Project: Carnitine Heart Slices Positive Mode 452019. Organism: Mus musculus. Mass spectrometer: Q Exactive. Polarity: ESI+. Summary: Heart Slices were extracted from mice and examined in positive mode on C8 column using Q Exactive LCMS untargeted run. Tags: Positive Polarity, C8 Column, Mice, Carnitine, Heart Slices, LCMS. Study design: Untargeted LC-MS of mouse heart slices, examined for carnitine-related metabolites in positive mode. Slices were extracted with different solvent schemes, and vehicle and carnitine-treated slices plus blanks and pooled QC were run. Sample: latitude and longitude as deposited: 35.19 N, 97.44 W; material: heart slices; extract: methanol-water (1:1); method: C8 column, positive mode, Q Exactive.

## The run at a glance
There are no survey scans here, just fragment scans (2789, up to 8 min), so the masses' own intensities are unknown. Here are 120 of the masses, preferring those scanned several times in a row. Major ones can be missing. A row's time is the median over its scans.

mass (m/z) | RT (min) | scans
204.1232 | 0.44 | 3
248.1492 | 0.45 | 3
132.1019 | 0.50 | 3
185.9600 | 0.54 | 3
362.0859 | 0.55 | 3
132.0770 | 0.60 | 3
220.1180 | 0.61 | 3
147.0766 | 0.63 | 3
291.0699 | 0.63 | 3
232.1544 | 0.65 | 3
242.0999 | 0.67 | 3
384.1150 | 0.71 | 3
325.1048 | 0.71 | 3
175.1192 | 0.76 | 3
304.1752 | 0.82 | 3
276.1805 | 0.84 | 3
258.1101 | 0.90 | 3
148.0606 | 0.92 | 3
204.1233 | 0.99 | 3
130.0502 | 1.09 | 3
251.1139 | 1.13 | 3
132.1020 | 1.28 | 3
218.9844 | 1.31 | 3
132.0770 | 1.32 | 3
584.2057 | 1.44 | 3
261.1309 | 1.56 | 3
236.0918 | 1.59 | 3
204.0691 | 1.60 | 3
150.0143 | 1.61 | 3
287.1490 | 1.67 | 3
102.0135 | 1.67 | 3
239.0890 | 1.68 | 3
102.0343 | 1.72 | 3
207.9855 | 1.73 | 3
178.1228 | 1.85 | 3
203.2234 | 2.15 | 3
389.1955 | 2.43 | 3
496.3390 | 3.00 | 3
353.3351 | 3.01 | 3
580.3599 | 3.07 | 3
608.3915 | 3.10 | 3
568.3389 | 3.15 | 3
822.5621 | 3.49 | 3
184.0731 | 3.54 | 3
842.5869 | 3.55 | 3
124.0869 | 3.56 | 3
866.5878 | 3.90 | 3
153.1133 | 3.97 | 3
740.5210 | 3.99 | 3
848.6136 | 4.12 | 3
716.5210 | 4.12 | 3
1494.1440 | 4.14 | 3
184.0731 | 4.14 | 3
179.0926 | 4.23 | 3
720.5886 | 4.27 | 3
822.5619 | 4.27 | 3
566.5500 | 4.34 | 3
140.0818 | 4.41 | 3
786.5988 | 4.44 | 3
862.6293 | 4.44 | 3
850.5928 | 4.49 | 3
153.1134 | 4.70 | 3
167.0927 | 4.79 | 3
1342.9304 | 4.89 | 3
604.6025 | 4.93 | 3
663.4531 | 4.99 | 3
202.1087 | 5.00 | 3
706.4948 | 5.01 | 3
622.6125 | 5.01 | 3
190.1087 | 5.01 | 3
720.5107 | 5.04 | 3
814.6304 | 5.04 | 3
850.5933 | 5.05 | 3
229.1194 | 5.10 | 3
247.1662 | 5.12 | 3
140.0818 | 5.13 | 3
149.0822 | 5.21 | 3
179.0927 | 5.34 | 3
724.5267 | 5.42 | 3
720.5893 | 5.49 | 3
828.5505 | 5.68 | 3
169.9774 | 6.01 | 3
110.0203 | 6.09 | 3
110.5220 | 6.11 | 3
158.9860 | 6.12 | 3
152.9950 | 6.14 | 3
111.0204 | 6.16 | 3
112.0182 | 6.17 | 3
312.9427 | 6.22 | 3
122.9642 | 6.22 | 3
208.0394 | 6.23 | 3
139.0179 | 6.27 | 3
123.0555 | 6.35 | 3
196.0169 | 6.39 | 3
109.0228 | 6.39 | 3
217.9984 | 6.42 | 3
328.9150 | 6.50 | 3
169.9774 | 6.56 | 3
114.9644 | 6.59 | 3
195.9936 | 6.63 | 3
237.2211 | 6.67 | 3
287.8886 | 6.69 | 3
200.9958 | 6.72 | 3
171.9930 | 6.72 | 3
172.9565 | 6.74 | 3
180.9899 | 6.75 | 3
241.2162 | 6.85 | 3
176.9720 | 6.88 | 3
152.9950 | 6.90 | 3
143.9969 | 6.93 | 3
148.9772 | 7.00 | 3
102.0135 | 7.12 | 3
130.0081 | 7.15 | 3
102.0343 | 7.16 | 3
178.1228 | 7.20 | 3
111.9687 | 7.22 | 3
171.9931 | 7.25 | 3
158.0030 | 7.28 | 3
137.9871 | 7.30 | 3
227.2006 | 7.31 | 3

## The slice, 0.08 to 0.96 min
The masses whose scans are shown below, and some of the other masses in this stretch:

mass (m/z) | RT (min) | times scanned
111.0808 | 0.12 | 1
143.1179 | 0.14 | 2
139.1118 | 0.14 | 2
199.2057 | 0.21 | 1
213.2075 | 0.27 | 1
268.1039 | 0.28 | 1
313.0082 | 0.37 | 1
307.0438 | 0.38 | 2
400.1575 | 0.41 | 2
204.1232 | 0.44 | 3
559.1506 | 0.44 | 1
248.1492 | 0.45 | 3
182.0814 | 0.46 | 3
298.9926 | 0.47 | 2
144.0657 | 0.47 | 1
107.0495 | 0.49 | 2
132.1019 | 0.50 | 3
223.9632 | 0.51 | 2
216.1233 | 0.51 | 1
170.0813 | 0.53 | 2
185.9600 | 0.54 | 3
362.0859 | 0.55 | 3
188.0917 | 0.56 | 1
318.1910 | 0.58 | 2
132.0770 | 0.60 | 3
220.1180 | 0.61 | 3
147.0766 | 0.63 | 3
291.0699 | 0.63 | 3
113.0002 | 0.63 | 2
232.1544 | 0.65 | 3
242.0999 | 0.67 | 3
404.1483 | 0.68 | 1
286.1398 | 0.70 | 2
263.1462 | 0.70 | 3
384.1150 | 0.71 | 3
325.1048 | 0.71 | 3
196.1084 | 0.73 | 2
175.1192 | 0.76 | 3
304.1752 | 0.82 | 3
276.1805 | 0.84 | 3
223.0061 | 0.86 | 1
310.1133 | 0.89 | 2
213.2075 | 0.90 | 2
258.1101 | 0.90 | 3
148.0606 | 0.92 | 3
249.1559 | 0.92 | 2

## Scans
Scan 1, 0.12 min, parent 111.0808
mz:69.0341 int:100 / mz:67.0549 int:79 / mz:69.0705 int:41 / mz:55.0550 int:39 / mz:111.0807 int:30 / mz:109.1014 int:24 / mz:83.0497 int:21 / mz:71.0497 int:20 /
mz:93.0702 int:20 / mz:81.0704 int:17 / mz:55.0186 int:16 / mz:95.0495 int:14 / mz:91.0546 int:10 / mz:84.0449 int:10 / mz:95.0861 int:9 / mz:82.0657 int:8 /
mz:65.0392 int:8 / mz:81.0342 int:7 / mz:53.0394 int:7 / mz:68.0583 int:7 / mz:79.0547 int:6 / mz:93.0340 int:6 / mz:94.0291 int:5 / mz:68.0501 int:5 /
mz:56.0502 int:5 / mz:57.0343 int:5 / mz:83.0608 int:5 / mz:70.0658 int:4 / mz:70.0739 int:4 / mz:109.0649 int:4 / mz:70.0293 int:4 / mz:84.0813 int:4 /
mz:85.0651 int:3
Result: Peaks explained: 69.0705 C5H9+, 69.0341 C4H5O+, 67.0549 C5H7+, 55.0550 C4H7+. Composition C7H11O+; not identified further. Possibly formed in the source. Estimated probability 0.98.

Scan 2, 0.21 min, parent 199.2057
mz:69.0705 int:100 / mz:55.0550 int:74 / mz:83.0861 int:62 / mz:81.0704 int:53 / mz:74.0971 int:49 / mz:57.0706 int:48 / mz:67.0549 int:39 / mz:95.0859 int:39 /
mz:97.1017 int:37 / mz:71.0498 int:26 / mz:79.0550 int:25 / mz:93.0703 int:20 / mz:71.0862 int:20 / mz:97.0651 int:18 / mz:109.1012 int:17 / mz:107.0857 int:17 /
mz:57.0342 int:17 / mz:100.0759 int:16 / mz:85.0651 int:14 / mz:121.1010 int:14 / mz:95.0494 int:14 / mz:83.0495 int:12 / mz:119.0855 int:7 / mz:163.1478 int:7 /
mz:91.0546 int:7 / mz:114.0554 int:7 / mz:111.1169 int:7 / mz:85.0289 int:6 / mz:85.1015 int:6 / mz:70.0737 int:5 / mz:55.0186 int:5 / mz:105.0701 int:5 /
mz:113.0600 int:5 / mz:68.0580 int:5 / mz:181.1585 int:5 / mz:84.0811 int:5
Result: Fragment formulas: 83.0861 C6H11+, 81.0704 C6H9+, 69.0705 C5H9+, 55.0550 C4H7+. Likely formula C13H26O ([M+H]+, ion C13H27O+). Estimated probability 0.95.

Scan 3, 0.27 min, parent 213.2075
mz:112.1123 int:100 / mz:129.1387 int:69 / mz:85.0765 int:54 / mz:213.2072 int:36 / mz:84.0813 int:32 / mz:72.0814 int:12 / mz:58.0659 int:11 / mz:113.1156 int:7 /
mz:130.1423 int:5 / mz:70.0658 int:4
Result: Assigned ions: 129.1387 C7H17N2+, 112.1123 C7H14N+, 85.0765 C4H9N2+. Composition C11H25N4+; not identified further. Estimated probability 0.99.

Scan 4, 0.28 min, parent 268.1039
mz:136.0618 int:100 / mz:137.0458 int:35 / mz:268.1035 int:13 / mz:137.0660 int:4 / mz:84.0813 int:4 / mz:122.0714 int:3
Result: Neutral losses: C5H8O4 to 136.0618. [M+H]+ of C10H13N5O4; best candidate, uncertain: Adenosine, Nc1ncnc2c1ncn2C1OC(CO)C(O)C1O. Estimated probability 0.69. Class: Purine nucleosides.
Candidates for C10H13N5O4 [M+H]+, with the chance of each: Adenosine, Nc1ncnc2c1ncn2C1OC(CO)C(O)C1O 0.69; something else 0.31

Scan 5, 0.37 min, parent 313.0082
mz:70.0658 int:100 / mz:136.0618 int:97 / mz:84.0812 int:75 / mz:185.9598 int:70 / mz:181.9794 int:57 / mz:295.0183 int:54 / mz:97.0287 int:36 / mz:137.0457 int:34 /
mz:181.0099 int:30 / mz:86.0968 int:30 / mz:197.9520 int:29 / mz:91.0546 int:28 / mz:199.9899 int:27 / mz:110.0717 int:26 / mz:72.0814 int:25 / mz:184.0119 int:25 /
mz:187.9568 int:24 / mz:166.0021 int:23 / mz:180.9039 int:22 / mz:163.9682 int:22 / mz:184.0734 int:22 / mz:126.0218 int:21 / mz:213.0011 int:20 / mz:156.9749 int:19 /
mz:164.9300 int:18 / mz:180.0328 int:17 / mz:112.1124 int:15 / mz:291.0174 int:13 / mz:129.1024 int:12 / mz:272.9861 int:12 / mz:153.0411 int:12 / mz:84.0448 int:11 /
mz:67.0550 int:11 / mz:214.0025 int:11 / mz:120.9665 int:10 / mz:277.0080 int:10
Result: By mass alone: 97.0287 C5H5O2+, 91.0546 C7H7+, 86.0968 C5H12N+, 84.0812 C5H10N+, 70.0658 C4H8N+. Possible markers: 91.0546 (benzyl or tropylium), 84.0812 (lysine or pipecolate immonium), 70.0658 (proline immonium).

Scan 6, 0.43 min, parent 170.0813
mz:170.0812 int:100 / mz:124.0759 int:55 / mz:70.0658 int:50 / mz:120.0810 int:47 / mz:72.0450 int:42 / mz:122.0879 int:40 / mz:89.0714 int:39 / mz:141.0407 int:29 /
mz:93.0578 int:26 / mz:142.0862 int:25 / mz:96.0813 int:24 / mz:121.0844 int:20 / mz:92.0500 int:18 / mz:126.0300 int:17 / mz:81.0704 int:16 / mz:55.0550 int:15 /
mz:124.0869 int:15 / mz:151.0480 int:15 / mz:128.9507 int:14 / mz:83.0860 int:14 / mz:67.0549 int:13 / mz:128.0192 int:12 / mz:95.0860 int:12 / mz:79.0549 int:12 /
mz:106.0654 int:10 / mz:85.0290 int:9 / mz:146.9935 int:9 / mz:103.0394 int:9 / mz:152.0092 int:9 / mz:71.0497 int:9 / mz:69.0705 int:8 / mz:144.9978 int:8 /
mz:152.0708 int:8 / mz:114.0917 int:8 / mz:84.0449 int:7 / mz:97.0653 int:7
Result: Fragments: 142.0862 C7H12NO2+, 124.0759 C7H10NO+, 96.0813 C6H10N+, 92.0500 C6H6N+, 72.0450 C3H6NO+, 70.0658 C4H8N+. Ion formula probably C8H12NO3+. Estimated probability 0.89.

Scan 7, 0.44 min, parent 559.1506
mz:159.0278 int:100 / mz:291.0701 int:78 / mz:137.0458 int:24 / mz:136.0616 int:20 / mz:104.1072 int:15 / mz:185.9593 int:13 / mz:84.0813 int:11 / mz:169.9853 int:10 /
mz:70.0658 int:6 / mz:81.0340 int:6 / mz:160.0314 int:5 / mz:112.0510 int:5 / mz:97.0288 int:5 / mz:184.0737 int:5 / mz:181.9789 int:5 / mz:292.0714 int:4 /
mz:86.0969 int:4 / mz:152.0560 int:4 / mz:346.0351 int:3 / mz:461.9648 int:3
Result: [2M+Na]+ of C10H12N4O5; best candidate, uncertain: Inosine, O=c1nc[nH]c2c1ncn2C1OC(CO)C(O)C1O. Another ion of the same compound would help confirm this. Estimated probability 0.65.

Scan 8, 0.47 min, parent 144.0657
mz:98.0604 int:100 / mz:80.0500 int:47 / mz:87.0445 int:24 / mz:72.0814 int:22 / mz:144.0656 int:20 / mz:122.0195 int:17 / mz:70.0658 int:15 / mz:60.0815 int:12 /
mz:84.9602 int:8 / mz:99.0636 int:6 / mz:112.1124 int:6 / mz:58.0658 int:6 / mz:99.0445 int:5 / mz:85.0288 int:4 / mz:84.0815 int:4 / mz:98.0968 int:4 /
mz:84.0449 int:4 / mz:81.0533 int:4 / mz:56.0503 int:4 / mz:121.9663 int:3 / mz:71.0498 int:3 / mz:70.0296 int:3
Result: Assigned product ions: 98.0604 C5H8NO+, 80.0500 C5H6N+. Composition C6H10NO3+; not identified further. Estimated probability 0.97.

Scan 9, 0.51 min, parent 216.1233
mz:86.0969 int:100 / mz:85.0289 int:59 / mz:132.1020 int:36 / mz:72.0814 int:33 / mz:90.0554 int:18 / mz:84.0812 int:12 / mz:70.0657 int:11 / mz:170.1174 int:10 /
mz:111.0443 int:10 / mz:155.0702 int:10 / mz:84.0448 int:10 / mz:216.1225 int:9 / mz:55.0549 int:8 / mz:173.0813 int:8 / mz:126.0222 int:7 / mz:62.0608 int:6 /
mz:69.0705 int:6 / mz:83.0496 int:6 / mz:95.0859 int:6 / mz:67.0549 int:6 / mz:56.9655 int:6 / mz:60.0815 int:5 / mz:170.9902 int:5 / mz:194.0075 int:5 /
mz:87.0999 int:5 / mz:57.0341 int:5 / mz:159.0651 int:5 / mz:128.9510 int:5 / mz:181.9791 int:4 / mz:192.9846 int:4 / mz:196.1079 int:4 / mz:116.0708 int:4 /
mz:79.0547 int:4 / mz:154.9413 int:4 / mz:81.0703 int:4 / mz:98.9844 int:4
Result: Fragments: 132.1020 C6H14NO2+, 86.0969 C5H12N+, 85.0289 C4H5O2+. Likely formula C10H17NO4 ([M+H]+, ion C10H18NO4+). Estimated probability 0.94. Class: Carboxylic acids and derivatives.
Candidates for C10H17NO4 [M+H]+, with the chance of each: 4-methyl-2-(4-oxobutanoylamino)pentanoic acid, CC(C)CC(NC(=O)CCC=O)C(=O)O 0.28; CCC(C)C(NC(=O)CCC=O)C(=O)O (in silico) 0.08; 4-methyl-2-(3-oxobutanoylamino)pentanoic acid, CC(=O)CC(=O)NC(CC(C)C)C(=O)O 0.03; something else 0.61

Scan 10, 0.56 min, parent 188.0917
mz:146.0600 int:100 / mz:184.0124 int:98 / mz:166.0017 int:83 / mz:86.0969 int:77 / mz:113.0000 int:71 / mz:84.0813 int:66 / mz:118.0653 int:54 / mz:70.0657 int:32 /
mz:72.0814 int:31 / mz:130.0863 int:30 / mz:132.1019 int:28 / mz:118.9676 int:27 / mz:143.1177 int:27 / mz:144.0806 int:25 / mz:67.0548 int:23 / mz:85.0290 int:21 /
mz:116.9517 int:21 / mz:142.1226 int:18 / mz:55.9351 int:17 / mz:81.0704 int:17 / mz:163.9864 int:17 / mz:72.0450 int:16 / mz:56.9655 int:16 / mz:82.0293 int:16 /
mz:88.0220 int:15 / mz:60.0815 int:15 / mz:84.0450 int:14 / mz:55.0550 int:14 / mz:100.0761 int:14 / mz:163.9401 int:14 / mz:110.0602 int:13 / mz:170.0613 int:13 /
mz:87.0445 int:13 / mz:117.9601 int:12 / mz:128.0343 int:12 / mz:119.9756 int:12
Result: Ion formula probably C8H14NO4+. Another ion of the same compound would help confirm this.

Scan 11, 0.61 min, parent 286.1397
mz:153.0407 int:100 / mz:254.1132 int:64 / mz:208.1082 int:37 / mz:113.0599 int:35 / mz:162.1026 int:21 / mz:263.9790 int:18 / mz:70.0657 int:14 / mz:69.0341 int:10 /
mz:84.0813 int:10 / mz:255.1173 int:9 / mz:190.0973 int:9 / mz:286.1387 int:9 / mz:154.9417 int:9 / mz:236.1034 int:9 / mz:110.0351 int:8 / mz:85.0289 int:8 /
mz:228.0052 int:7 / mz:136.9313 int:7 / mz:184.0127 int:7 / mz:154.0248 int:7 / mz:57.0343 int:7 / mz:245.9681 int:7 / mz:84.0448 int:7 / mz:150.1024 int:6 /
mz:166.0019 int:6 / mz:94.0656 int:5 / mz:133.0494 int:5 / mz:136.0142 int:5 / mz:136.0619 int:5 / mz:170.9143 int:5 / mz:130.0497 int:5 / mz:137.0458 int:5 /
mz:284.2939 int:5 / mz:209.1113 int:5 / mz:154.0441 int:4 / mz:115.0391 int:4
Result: By mass alone: 162.1026 C9H12N3+, 113.0599 C6H9O2+, 84.0813 C5H10N+, 70.0657 C4H8N+, 69.0341 C4H5O+.

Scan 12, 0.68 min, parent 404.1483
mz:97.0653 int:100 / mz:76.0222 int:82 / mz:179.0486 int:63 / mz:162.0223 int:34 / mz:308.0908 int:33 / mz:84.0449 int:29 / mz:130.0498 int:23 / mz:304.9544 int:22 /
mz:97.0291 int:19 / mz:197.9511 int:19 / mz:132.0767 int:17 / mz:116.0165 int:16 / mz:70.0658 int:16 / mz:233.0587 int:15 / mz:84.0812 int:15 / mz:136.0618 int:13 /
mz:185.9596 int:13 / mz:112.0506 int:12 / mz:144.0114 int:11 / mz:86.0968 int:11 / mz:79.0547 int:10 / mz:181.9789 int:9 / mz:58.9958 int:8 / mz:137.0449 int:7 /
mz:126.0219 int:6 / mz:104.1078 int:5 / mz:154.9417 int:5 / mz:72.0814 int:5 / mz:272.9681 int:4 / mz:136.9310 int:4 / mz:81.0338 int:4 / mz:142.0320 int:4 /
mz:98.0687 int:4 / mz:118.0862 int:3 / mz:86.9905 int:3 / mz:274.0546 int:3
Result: Peaks explained: 179.0486 C5H11N2O3S+, 97.0653 C6H9O+, 76.0222 C2H6NS+. Likely formula C16H25N3O7S ([M+H]+, ion C16H26N3O7S+). Estimated probability 0.93. Class: Carboxylic acids and derivatives.

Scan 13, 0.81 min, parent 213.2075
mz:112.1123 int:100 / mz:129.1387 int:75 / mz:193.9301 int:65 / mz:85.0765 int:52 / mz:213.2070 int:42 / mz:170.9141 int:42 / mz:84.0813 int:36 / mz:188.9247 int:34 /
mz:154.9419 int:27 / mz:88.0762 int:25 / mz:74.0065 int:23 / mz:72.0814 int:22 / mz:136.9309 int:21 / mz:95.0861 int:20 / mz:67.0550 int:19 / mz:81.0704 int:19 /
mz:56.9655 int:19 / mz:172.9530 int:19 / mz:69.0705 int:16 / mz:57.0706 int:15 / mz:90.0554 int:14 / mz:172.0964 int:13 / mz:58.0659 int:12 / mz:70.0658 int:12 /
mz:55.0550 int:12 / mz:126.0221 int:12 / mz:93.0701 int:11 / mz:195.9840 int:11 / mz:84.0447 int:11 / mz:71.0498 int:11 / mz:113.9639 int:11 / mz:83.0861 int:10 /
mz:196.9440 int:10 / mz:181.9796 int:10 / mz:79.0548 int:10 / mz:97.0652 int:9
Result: Ion formula probably C11H25N4+. The call may need more than this one scan. Estimated probability 0.74.

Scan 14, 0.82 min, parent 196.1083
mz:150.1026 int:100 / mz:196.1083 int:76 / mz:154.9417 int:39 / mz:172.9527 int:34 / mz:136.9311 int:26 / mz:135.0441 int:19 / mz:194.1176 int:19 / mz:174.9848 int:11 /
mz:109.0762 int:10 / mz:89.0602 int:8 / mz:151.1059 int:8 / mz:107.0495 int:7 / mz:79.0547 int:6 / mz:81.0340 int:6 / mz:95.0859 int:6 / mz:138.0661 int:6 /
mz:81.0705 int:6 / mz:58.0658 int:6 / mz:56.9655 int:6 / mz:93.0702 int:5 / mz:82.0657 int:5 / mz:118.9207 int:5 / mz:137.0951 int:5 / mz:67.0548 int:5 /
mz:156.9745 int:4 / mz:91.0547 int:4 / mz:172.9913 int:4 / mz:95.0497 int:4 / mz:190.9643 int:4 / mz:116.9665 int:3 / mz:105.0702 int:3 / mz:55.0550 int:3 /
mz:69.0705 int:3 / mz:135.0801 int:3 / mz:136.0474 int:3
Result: Neutral losses: CH2O2 to 150.1026. Assigned product ions: 150.1026 C8H12N3+, 135.0441 C8H7O2+, 109.0762 C6H9N2+. Likely formula C9H13N3O2 ([M+H]+, ion C9H14N3O2+).

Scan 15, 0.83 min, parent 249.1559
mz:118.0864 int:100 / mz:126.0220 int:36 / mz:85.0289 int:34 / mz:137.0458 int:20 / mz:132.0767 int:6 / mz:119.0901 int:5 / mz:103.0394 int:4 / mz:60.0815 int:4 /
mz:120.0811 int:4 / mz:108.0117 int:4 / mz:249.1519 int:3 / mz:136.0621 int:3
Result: By mass alone: 118.0864 C5H12NO2+, 85.0289 C4H5O2+. Possible markers: 85.0289 (the acylcarnitine marker).

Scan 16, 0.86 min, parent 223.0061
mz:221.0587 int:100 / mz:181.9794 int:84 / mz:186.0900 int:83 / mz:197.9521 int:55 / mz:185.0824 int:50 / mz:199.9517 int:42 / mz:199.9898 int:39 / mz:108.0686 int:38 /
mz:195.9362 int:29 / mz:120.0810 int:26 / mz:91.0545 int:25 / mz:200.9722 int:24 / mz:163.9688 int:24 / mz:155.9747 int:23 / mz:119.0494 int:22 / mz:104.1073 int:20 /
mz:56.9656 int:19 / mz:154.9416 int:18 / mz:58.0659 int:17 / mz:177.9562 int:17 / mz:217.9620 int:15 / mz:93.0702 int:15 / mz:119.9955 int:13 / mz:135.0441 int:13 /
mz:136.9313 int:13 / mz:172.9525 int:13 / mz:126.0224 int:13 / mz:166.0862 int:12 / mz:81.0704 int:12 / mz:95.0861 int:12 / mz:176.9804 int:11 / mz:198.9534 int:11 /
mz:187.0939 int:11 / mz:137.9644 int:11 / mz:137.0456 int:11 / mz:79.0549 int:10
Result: Not annotated.

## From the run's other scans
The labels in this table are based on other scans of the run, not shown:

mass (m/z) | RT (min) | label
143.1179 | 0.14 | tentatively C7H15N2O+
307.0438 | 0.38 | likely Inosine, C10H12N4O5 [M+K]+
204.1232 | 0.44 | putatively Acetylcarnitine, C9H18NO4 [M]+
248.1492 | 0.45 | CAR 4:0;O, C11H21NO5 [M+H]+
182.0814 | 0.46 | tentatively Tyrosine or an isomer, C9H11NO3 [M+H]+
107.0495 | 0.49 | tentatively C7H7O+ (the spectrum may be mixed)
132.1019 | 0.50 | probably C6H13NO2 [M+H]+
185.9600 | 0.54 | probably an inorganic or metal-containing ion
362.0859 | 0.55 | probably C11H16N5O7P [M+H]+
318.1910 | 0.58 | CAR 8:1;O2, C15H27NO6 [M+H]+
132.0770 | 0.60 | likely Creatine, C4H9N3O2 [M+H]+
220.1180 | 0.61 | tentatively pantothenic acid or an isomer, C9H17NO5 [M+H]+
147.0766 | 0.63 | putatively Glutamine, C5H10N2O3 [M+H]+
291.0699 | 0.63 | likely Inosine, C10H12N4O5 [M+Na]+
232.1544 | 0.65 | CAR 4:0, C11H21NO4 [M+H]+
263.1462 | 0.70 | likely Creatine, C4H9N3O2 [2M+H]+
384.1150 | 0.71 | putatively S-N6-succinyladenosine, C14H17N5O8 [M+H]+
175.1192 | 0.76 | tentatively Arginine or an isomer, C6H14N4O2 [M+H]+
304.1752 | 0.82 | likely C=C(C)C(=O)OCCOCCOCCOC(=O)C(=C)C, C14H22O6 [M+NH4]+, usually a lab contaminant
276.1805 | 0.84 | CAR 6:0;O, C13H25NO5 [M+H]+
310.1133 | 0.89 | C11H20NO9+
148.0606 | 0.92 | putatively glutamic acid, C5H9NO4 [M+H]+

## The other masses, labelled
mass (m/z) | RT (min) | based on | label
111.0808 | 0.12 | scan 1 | C7H11O+
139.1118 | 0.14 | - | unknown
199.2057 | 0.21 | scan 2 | probably C13H26O [M+H]+
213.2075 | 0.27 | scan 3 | C11H25N4+
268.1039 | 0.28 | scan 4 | tentatively Adenosine, C10H13N5O4 [M+H]+
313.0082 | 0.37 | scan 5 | unknown
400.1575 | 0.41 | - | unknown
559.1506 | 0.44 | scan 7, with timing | probably [2M+Na]+ of the molecule that gives 307.0438 (likely Inosine)
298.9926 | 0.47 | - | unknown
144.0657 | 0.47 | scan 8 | C6H10NO3+
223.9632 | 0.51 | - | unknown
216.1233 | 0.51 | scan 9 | probably C10H17NO4 [M+H]+
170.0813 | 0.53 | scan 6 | tentatively C8H12NO3+
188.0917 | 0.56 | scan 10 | tentatively C8H14NO4+
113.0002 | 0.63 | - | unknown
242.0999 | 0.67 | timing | probably [M+Na]+ of the molecule that gives 220.1180 (tentatively pantothenic acid or an isomer)
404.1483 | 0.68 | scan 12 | probably C16H25N3O7S [M+H]+
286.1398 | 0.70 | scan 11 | unknown
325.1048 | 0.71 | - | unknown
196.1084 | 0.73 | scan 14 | probably C9H13N3O2 [M+H]+
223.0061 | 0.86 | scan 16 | unknown
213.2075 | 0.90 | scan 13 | tentatively C11H25N4+
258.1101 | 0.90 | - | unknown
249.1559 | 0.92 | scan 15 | unknown

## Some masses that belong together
- At 0.38 min, 2 masses probably come from one molecule, likely Inosine (C10H12N4O5): 307.0438 [M+K]+ and 559.1506 [2M+Na]+.
- At 0.61 min, 2 masses probably come from one molecule, tentatively pantothenic acid or an isomer (C9H17NO5): 220.1180 [M+H]+ and 242.0999 [M+Na]+.